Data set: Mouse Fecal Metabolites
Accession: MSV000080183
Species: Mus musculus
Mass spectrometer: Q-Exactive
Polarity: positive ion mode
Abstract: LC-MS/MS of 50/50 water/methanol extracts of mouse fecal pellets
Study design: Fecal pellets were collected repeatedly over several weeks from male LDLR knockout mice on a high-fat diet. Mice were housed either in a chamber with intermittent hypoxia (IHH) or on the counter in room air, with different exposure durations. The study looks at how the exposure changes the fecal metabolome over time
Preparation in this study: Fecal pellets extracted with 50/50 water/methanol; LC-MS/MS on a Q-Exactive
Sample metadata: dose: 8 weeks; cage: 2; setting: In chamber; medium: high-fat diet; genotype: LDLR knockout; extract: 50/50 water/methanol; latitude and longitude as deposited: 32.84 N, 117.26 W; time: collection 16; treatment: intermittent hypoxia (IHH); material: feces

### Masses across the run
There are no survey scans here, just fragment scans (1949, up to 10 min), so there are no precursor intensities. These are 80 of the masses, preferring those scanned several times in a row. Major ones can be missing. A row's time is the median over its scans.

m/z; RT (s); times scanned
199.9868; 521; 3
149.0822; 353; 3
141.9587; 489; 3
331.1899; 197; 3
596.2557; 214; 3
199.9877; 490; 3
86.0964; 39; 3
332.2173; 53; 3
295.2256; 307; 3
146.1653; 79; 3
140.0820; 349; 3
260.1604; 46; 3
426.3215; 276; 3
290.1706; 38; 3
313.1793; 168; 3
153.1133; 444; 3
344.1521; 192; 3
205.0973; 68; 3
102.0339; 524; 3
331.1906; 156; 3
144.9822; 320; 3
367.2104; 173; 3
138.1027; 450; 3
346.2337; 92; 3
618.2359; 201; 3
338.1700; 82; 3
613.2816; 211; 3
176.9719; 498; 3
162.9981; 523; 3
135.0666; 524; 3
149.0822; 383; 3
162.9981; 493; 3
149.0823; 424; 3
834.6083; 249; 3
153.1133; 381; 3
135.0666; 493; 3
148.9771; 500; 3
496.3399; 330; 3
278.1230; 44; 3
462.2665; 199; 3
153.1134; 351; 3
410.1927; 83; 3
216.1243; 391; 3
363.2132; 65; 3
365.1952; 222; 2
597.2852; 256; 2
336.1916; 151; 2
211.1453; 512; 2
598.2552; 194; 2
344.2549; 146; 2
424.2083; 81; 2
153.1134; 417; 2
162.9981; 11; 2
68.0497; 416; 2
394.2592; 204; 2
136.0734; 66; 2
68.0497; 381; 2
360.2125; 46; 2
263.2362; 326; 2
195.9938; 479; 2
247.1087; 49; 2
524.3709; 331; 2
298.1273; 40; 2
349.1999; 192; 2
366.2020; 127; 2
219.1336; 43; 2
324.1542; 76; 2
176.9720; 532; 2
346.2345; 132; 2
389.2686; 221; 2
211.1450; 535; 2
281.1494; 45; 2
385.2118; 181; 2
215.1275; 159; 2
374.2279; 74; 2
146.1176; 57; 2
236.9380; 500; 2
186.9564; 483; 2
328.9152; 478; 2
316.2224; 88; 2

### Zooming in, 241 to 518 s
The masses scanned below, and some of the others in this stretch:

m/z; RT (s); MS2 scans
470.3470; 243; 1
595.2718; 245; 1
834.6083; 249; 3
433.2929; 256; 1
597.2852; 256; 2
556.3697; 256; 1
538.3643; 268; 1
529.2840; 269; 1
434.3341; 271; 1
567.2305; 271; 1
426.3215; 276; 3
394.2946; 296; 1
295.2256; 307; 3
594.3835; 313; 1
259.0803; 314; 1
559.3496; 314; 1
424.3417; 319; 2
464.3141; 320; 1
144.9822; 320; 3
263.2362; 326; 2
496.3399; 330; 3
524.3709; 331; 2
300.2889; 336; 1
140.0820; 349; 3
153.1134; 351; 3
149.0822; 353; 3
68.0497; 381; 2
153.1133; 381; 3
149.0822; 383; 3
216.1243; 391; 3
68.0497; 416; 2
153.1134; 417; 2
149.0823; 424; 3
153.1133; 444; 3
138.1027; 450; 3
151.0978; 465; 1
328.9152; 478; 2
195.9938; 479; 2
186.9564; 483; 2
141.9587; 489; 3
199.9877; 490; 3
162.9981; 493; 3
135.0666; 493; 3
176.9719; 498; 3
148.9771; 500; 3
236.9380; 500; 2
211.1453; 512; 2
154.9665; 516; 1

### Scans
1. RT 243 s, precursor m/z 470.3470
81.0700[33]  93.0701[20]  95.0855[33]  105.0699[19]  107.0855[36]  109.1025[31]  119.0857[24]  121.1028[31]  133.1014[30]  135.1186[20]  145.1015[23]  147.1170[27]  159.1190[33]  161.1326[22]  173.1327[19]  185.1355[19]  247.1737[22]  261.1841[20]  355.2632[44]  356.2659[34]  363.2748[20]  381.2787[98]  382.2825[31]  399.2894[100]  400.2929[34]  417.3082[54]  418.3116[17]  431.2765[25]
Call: Ion formula C26H48NO6+; adduct and structure open. Estimated probability 0.99. Class: Steroids and steroid derivatives.
Peak formulas, by exact mass:
- m/z 399.2894 C26H39O3+
- m/z 381.2787 C26H37O2+
- m/z 363.2748 C19H39O6+
- m/z 355.2632 C24H35O2+
- m/z 173.1327 C13H17+
- m/z 161.1326 C12H17+
- m/z 147.1170 C11H15+
- m/z 145.1015 C11H13+
- m/z 133.1014 C10H13+
- m/z 119.0857 C9H11+
- m/z 109.1025 C8H13+
- m/z 107.0855 C8H11+
- m/z 105.0699 C8H9+
- m/z 95.0855 C7H11+
- m/z 93.0701 C7H9+
- m/z 81.0700 C6H9+

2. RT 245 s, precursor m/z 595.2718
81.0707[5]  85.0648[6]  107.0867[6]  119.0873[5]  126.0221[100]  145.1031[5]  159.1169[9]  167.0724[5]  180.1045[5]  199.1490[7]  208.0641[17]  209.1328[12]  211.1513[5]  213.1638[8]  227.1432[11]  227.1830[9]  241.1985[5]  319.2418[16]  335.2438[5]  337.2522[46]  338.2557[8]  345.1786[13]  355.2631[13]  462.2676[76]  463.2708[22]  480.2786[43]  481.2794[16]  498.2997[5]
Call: Ion formula C26H47N2O9S2+; adduct and structure open. This ion alone may not settle the call. Estimated probability 0.93.
Peak formulas, by exact mass:
- m/z 480.2786 C23H46NO5S2+
- m/z 355.2631 C24H35O2+
- m/z 241.1985 C15H29S+
- m/z 227.1830 C14H27S+
- m/z 227.1432 C16H19O+
- m/z 213.1638 C16H21+
- m/z 211.1513 C13H23S+
- m/z 208.0641 C7H14NO4S+
- m/z 199.1490 C15H19+
- m/z 180.1045 C7H18NO2S+
- m/z 167.0724 C6H15O3S+
- m/z 159.1169 C12H15+
- m/z 126.0221 C2H8NO3S+
- m/z 107.0867 C8H11+
- m/z 85.0648 C5H9O+
- m/z 81.0707 C6H9+

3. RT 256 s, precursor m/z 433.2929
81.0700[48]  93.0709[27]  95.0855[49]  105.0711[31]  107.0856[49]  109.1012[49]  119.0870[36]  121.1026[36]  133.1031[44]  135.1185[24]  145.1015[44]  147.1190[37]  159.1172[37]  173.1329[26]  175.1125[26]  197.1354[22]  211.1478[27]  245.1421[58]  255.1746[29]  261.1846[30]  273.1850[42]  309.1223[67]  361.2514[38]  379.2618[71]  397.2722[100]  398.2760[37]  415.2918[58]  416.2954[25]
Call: Ion formula C26H41O5+; adduct and structure open. This ion alone may not settle the call. Estimated probability 0.94.
Peak formulas, by exact mass:
- m/z 397.2722 C26H37O3+ (loss of 2 H2O)
- m/z 379.2618 C26H35O2+ (loss of 3 H2O)
- m/z 361.2514 C26H33O+
- m/z 273.1850 C18H25O2+
- m/z 261.1846 C17H25O2+
- m/z 255.1746 C18H23O+
- m/z 211.1478 C16H19+
- m/z 175.1125 C12H15O+
- m/z 173.1329 C13H17+
- m/z 159.1172 C12H15+
- m/z 145.1015 C11H13+
- m/z 109.1012 C8H13+
- m/z 107.0856 C8H11+
- m/z 105.0711 C8H9+
- m/z 95.0855 C7H11+
- m/z 93.0709 C7H9+
- m/z 81.0700 C6H9+

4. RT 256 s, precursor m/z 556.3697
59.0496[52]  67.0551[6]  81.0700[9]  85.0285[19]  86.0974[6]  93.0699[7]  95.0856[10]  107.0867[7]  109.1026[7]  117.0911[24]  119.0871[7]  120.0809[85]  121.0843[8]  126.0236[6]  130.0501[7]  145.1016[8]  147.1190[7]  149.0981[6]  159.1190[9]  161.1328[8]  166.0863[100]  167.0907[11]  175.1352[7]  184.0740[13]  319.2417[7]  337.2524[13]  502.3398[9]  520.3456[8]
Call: Fragments with one fitting formula: 161.1328 C12H17+, 145.1016 C11H13+, 130.0501 C5H8NO3+, 120.0809 C8H10N+, 109.1026 C8H13+, 107.0867 C8H11+, 95.0856 C7H11+, 93.0699 C7H9+, 86.0974 C5H12N+, 85.0285 C4H5O2+, 81.0700 C6H9+, 67.0551 C5H7+, 59.0496 C3H7O+. Commonly read as 120.0809 (phenylalanine immonium), though other structures fit. Formula: undetermined. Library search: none.

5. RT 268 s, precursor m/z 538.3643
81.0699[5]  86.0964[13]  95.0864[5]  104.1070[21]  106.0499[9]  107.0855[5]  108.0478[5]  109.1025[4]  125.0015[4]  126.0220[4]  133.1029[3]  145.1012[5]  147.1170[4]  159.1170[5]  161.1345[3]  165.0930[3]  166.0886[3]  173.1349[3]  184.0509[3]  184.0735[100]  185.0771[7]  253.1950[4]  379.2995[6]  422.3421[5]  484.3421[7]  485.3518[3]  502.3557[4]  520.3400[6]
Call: Fragments with one fitting formula: 159.1170 C12H15+, 106.0499 C3H8NO3+, 104.1070 C5H14NO+, 86.0964 C5H12N+. Commonly read as 104.1070 (choline), though other structures fit. Formula: undetermined. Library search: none.

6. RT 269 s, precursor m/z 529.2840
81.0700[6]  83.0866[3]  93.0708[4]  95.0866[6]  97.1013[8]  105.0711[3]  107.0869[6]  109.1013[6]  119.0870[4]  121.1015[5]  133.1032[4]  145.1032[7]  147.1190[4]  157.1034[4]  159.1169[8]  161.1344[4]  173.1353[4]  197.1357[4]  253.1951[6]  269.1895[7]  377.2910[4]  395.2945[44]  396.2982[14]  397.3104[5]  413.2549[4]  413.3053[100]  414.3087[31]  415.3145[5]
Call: Ion formula C27H45O8S+; adduct and structure open. Estimated probability 0.96. Class: Steroids and steroid derivatives.
Peak formulas, by exact mass:
- m/z 413.3053 C24H45O3S+
- m/z 397.3104 C24H45O2S+
- m/z 377.2910 C20H41O6+
- m/z 269.1895 C19H25O+
- m/z 253.1951 C19H25+
- m/z 159.1169 C12H15+
- m/z 157.1034 C9H17S+
- m/z 147.1190 C8H19S+
- m/z 121.1015 C9H13+
- m/z 109.1013 C8H13+
- m/z 107.0869 C8H11+
- m/z 97.1013 C7H13+
- m/z 95.0866 C7H11+
- m/z 81.0700 C6H9+

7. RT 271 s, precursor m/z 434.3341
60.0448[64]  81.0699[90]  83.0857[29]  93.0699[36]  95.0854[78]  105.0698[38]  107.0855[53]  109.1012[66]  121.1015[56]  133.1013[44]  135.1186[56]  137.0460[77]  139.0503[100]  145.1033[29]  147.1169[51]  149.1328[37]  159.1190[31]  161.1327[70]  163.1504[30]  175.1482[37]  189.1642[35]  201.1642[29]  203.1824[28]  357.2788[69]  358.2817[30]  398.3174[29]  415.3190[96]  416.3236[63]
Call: Ion formula C27H45O4+; adduct and structure open. Estimated probability 0.97. Class: Steroids and steroid derivatives. The selected precursor is its M+1 isotope peak.

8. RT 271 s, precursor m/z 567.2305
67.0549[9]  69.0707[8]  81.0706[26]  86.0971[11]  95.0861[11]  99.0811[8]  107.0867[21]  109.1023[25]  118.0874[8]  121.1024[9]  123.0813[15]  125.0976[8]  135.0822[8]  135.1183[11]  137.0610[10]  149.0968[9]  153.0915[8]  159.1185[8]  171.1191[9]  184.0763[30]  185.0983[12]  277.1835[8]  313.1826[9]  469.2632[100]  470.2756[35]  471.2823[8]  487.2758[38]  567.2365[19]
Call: Precursor loses SO3 to 487.2758. Fragments with one fitting formula: 137.0610 C8H9O2+, 123.0813 C8H11O+, 121.1024 C9H13+, 118.0874 C5H12NO2+, 109.1023 C8H13+, 107.0867 C8H11+, 95.0861 C7H11+, 86.0971 C5H12N+, 81.0706 C6H9+, 69.0707 C5H9+, 67.0549 C5H7+. Formula: undetermined. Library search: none.

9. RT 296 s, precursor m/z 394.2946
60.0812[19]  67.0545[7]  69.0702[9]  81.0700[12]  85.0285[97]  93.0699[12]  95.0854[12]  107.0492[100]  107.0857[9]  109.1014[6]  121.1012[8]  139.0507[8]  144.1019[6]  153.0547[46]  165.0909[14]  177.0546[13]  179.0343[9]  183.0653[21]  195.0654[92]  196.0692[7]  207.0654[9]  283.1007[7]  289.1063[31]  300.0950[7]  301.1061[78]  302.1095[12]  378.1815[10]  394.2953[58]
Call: Ion formula C23H40NO4+; adduct and structure open. Estimated probability 1.00.
Peak formulas, by exact mass:
- m/z 394.2953 precursor
- m/z 207.0654 C11H11O4+
- m/z 195.0654 C10H11O4+
- m/z 183.0653 C9H11O4+
- m/z 179.0343 C9H7O4+
- m/z 177.0546 C10H9O3+
- m/z 165.0909 C10H13O2+
- m/z 153.0547 C8H9O3+
- m/z 144.1019 C7H14NO2+
- m/z 121.1012 C9H13+
- m/z 109.1014 C8H13+
- m/z 107.0857 C8H11+
- m/z 107.0492 C7H7O+
- m/z 95.0854 C7H11+
- m/z 93.0699 C7H9+
- m/z 85.0285 C4H5O2+
- m/z 81.0700 C6H9+
- m/z 69.0702 C5H9+
- m/z 67.0545 C5H7+
- m/z 60.0812 C3H10N+

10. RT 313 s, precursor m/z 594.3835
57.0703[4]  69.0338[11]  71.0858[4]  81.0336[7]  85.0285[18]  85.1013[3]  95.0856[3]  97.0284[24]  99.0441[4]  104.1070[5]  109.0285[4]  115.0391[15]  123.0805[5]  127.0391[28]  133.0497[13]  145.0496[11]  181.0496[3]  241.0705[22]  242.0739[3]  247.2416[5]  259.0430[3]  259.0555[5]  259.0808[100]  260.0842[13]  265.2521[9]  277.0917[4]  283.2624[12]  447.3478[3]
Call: Likely formula C29H52O11 ([M+NH4]+, ion C29H56NO11+). Estimated probability 0.96.
Peak formulas, by exact mass:
- m/z 283.2624 C18H35O2+
- m/z 277.0917 C11H17O8+
- m/z 265.2521 C18H33O+
- m/z 259.0808 C11H15O7+
- m/z 247.2416 C18H31+
- m/z 241.0705 C11H13O6+
- m/z 145.0496 C6H9O4+
- m/z 133.0497 C5H9O4+
- m/z 127.0391 C6H7O3+
- m/z 123.0805 C8H11O+
- m/z 115.0391 C5H7O3+
- m/z 109.0285 C6H5O2+
- m/z 97.0284 C5H5O2+
- m/z 85.0285 C4H5O2+
- m/z 81.0336 C5H5O+
- m/z 69.0338 C4H5O+

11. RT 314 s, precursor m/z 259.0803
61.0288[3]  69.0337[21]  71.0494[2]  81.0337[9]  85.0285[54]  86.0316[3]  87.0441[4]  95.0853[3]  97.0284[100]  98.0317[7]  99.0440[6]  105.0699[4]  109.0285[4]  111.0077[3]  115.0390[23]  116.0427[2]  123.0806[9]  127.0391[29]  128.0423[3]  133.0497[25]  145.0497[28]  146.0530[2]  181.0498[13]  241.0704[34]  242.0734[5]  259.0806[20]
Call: Ion formula C11H15O7+; adduct and structure open. Estimated probability 0.99.
Peak formulas, by exact mass:
- m/z 259.0806 precursor
- m/z 241.0704 C11H13O6+ (loss of H2O)
- m/z 181.0498 C9H9O4+ (loss of C2H6O3)
- m/z 145.0497 C6H9O4+
- m/z 133.0497 C5H9O4+
- m/z 127.0391 C6H7O3+
- m/z 123.0806 C8H11O+
- m/z 115.0390 C5H7O3+
- m/z 99.0440 C5H7O2+
- m/z 97.0284 C5H5O2+
- m/z 87.0441 C4H7O2+
- m/z 85.0285 C4H5O2+
- m/z 81.0337 C5H5O+
- m/z 69.0337 C4H5O+

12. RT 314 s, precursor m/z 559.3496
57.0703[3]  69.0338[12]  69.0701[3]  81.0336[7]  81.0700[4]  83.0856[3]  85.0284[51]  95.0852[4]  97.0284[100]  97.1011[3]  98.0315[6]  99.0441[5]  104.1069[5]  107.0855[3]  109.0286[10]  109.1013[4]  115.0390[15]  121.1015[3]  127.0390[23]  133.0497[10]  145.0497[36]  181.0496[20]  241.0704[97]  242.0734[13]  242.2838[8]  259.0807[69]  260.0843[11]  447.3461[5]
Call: Appears at about the same time as scan 10, and the two masses fit one molecule, C29H52O11, as [M+NH4]+ there and [M+H-H2O]+ here. That would make the ion C29H51O10+.
Peak formulas, by exact mass:
- m/z 447.3461 C28H47O4+
- m/z 259.0807 C11H15O7+
- m/z 241.0704 C11H13O6+
- m/z 181.0496 C9H9O4+
- m/z 145.0497 C6H9O4+
- m/z 133.0497 C5H9O4+
- m/z 127.0390 C6H7O3+
- m/z 115.0390 C5H7O3+
- m/z 109.0286 C6H5O2+
- m/z 99.0441 C5H7O2+
- m/z 97.0284 C5H5O2+
- m/z 95.0852 C7H11+
- m/z 85.0284 C4H5O2+
- m/z 81.0700 C6H9+
- m/z 81.0336 C5H5O+
- m/z 69.0338 C4H5O+

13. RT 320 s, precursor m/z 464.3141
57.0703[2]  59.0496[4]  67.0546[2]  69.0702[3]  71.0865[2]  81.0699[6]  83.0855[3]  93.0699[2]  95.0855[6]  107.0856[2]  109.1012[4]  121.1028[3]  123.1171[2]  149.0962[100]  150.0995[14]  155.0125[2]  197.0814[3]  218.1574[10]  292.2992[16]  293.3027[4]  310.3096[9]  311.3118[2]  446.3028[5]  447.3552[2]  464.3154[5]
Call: Ion formula C25H47KNO4+; adduct and structure open. Estimated probability 0.94. Class: Fatty Acyls. This ion alone may not settle the call.
Peak formulas, by exact mass:
- m/z 464.3154 precursor
- m/z 446.3028 C25H45KNO3+ (loss of H2O)
- m/z 310.3096 C20H40NO+
- m/z 292.2992 C20H38N+
- m/z 149.0962 C10H13O+
- m/z 95.0855 C7H11+
- m/z 81.0699 C6H9+

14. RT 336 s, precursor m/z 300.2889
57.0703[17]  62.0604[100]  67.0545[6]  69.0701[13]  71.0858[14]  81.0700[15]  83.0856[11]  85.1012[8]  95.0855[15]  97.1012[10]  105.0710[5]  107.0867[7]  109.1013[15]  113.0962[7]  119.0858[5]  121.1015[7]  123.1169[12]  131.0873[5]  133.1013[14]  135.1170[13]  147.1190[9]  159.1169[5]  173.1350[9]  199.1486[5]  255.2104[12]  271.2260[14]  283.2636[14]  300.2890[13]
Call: [M+H]+ of NAE 16:0, C18H37NO2 (rule-based lipid annotation).
Peak formulas, by exact mass:
- m/z 300.2890 precursor
- m/z 283.2636 C18H35O2+ (loss of NH3)
- m/z 135.1170 C10H15+
- m/z 133.1013 C10H13+
- m/z 123.1169 C9H15+
- m/z 121.1015 C9H13+
- m/z 119.0858 C9H11+
- m/z 113.0962 C7H13O+
- m/z 109.1013 C8H13+
- m/z 107.0867 C8H11+
- m/z 105.0710 C8H9+
- m/z 97.1012 C7H13+
- m/z 95.0855 C7H11+
- m/z 85.1012 C6H13+
- m/z 83.0856 C6H11+
- m/z 81.0700 C6H9+
- m/z 71.0858 C5H11+
- m/z 69.0701 C5H9+
- m/z 67.0545 C5H7+
- m/z 62.0604 C2H8NO+
- m/z 57.0703 C4H9+

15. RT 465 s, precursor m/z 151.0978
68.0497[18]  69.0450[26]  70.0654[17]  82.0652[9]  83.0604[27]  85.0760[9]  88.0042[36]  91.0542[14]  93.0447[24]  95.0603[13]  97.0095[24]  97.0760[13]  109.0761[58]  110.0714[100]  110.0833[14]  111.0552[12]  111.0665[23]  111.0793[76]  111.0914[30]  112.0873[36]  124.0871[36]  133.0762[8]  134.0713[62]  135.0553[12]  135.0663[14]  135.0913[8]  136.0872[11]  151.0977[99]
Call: Ion formula C7H11N4+; adduct and structure open. Estimated probability 0.99.
Peak formulas, by exact mass:
- m/z 151.0977 precursor
- m/z 135.0663 C6H7N4+ (loss of CH4)
- m/z 134.0713 C7H8N3+ (loss of NH3)
- m/z 124.0871 C6H10N3+ (loss of HCN)
- m/z 112.0873 C5H10N3+ (loss of C2HN)
- m/z 111.0914 C6H11N2+ (loss of CN2)
- m/z 111.0665 C4H7N4+ (loss of C3H4)
- m/z 110.0714 C5H8N3+ (loss of C2H3N)
- m/z 109.0761 C6H9N2+ (loss of CH2N2)
- m/z 97.0760 C5H9N2+ (loss of C2H2N2)
- m/z 95.0603 C5H7N2+ (loss of C2H4N2)
- m/z 93.0447 C5H5N2+ (loss of C2H6N2)
- m/z 85.0760 C4H9N2+ (loss of C3H2N2)
- m/z 83.0604 C4H7N2+ (loss of C3H4N2)
- m/z 82.0652 C5H8N+ (loss of C2H3N3)
- m/z 70.0654 C4H8N+ (loss of C3H3N3)
- m/z 69.0450 C3H5N2+ (loss of C4H6N2)
- m/z 68.0497 C4H6N+ (loss of C3H5N3)

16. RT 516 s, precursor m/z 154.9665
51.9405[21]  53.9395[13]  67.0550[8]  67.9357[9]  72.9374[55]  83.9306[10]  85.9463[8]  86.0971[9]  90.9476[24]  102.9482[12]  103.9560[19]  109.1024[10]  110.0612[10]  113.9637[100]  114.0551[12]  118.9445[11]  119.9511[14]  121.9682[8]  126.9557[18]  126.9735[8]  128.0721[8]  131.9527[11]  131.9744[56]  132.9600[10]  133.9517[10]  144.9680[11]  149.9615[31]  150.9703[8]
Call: Likely inorganic or metal-containing ion. Estimated probability 0.80.

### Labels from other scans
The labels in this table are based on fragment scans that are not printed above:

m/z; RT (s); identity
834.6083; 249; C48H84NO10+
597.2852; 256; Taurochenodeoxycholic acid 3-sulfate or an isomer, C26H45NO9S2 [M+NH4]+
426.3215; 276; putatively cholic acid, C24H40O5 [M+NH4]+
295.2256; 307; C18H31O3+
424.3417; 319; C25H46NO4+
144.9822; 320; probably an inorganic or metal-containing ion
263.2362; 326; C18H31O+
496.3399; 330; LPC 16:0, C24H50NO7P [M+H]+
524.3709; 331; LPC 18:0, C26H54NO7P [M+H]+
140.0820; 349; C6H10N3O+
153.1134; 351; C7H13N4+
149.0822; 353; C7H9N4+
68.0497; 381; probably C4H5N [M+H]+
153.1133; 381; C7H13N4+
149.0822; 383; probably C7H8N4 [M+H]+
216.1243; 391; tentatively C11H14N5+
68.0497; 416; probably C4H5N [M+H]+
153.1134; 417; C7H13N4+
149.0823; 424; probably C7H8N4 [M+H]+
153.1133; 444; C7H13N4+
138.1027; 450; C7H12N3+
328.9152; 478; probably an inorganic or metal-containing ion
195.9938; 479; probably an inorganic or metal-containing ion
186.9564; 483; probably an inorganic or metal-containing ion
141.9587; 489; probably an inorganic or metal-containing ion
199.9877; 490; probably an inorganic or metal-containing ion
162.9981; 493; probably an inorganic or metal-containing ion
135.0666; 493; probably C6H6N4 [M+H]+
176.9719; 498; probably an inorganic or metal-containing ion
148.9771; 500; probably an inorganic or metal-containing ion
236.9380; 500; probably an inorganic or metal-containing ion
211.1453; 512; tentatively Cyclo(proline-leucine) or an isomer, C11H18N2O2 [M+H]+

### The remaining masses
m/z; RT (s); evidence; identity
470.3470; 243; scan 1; C26H48NO6+
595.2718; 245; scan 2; probably C26H47N2O9S2+
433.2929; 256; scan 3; probably C26H41O5+
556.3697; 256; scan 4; no label
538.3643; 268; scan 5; no label
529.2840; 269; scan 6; C27H45O8S+
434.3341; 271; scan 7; perhaps an isotope peak of C27H45O4+
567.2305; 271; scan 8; no label
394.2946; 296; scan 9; C23H40NO4+
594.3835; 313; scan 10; probably C29H52O11 [M+NH4]+
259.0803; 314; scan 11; C11H15O7+
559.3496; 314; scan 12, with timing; probably [M+H-H2O]+ of the molecule that gives 594.3835 (C29H52O11)
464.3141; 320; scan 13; probably C25H47KNO4+
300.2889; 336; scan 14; NAE 16:0, C18H37NO2 [M+H]+
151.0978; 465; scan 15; C7H11N4+
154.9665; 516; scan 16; probably an inorganic or metal-containing ion

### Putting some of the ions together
- At 313 s, 2 masses probably come from one molecule, C29H52O11: 594.3835 [M+NH4]+ and 559.3496 [M+H-H2O]+.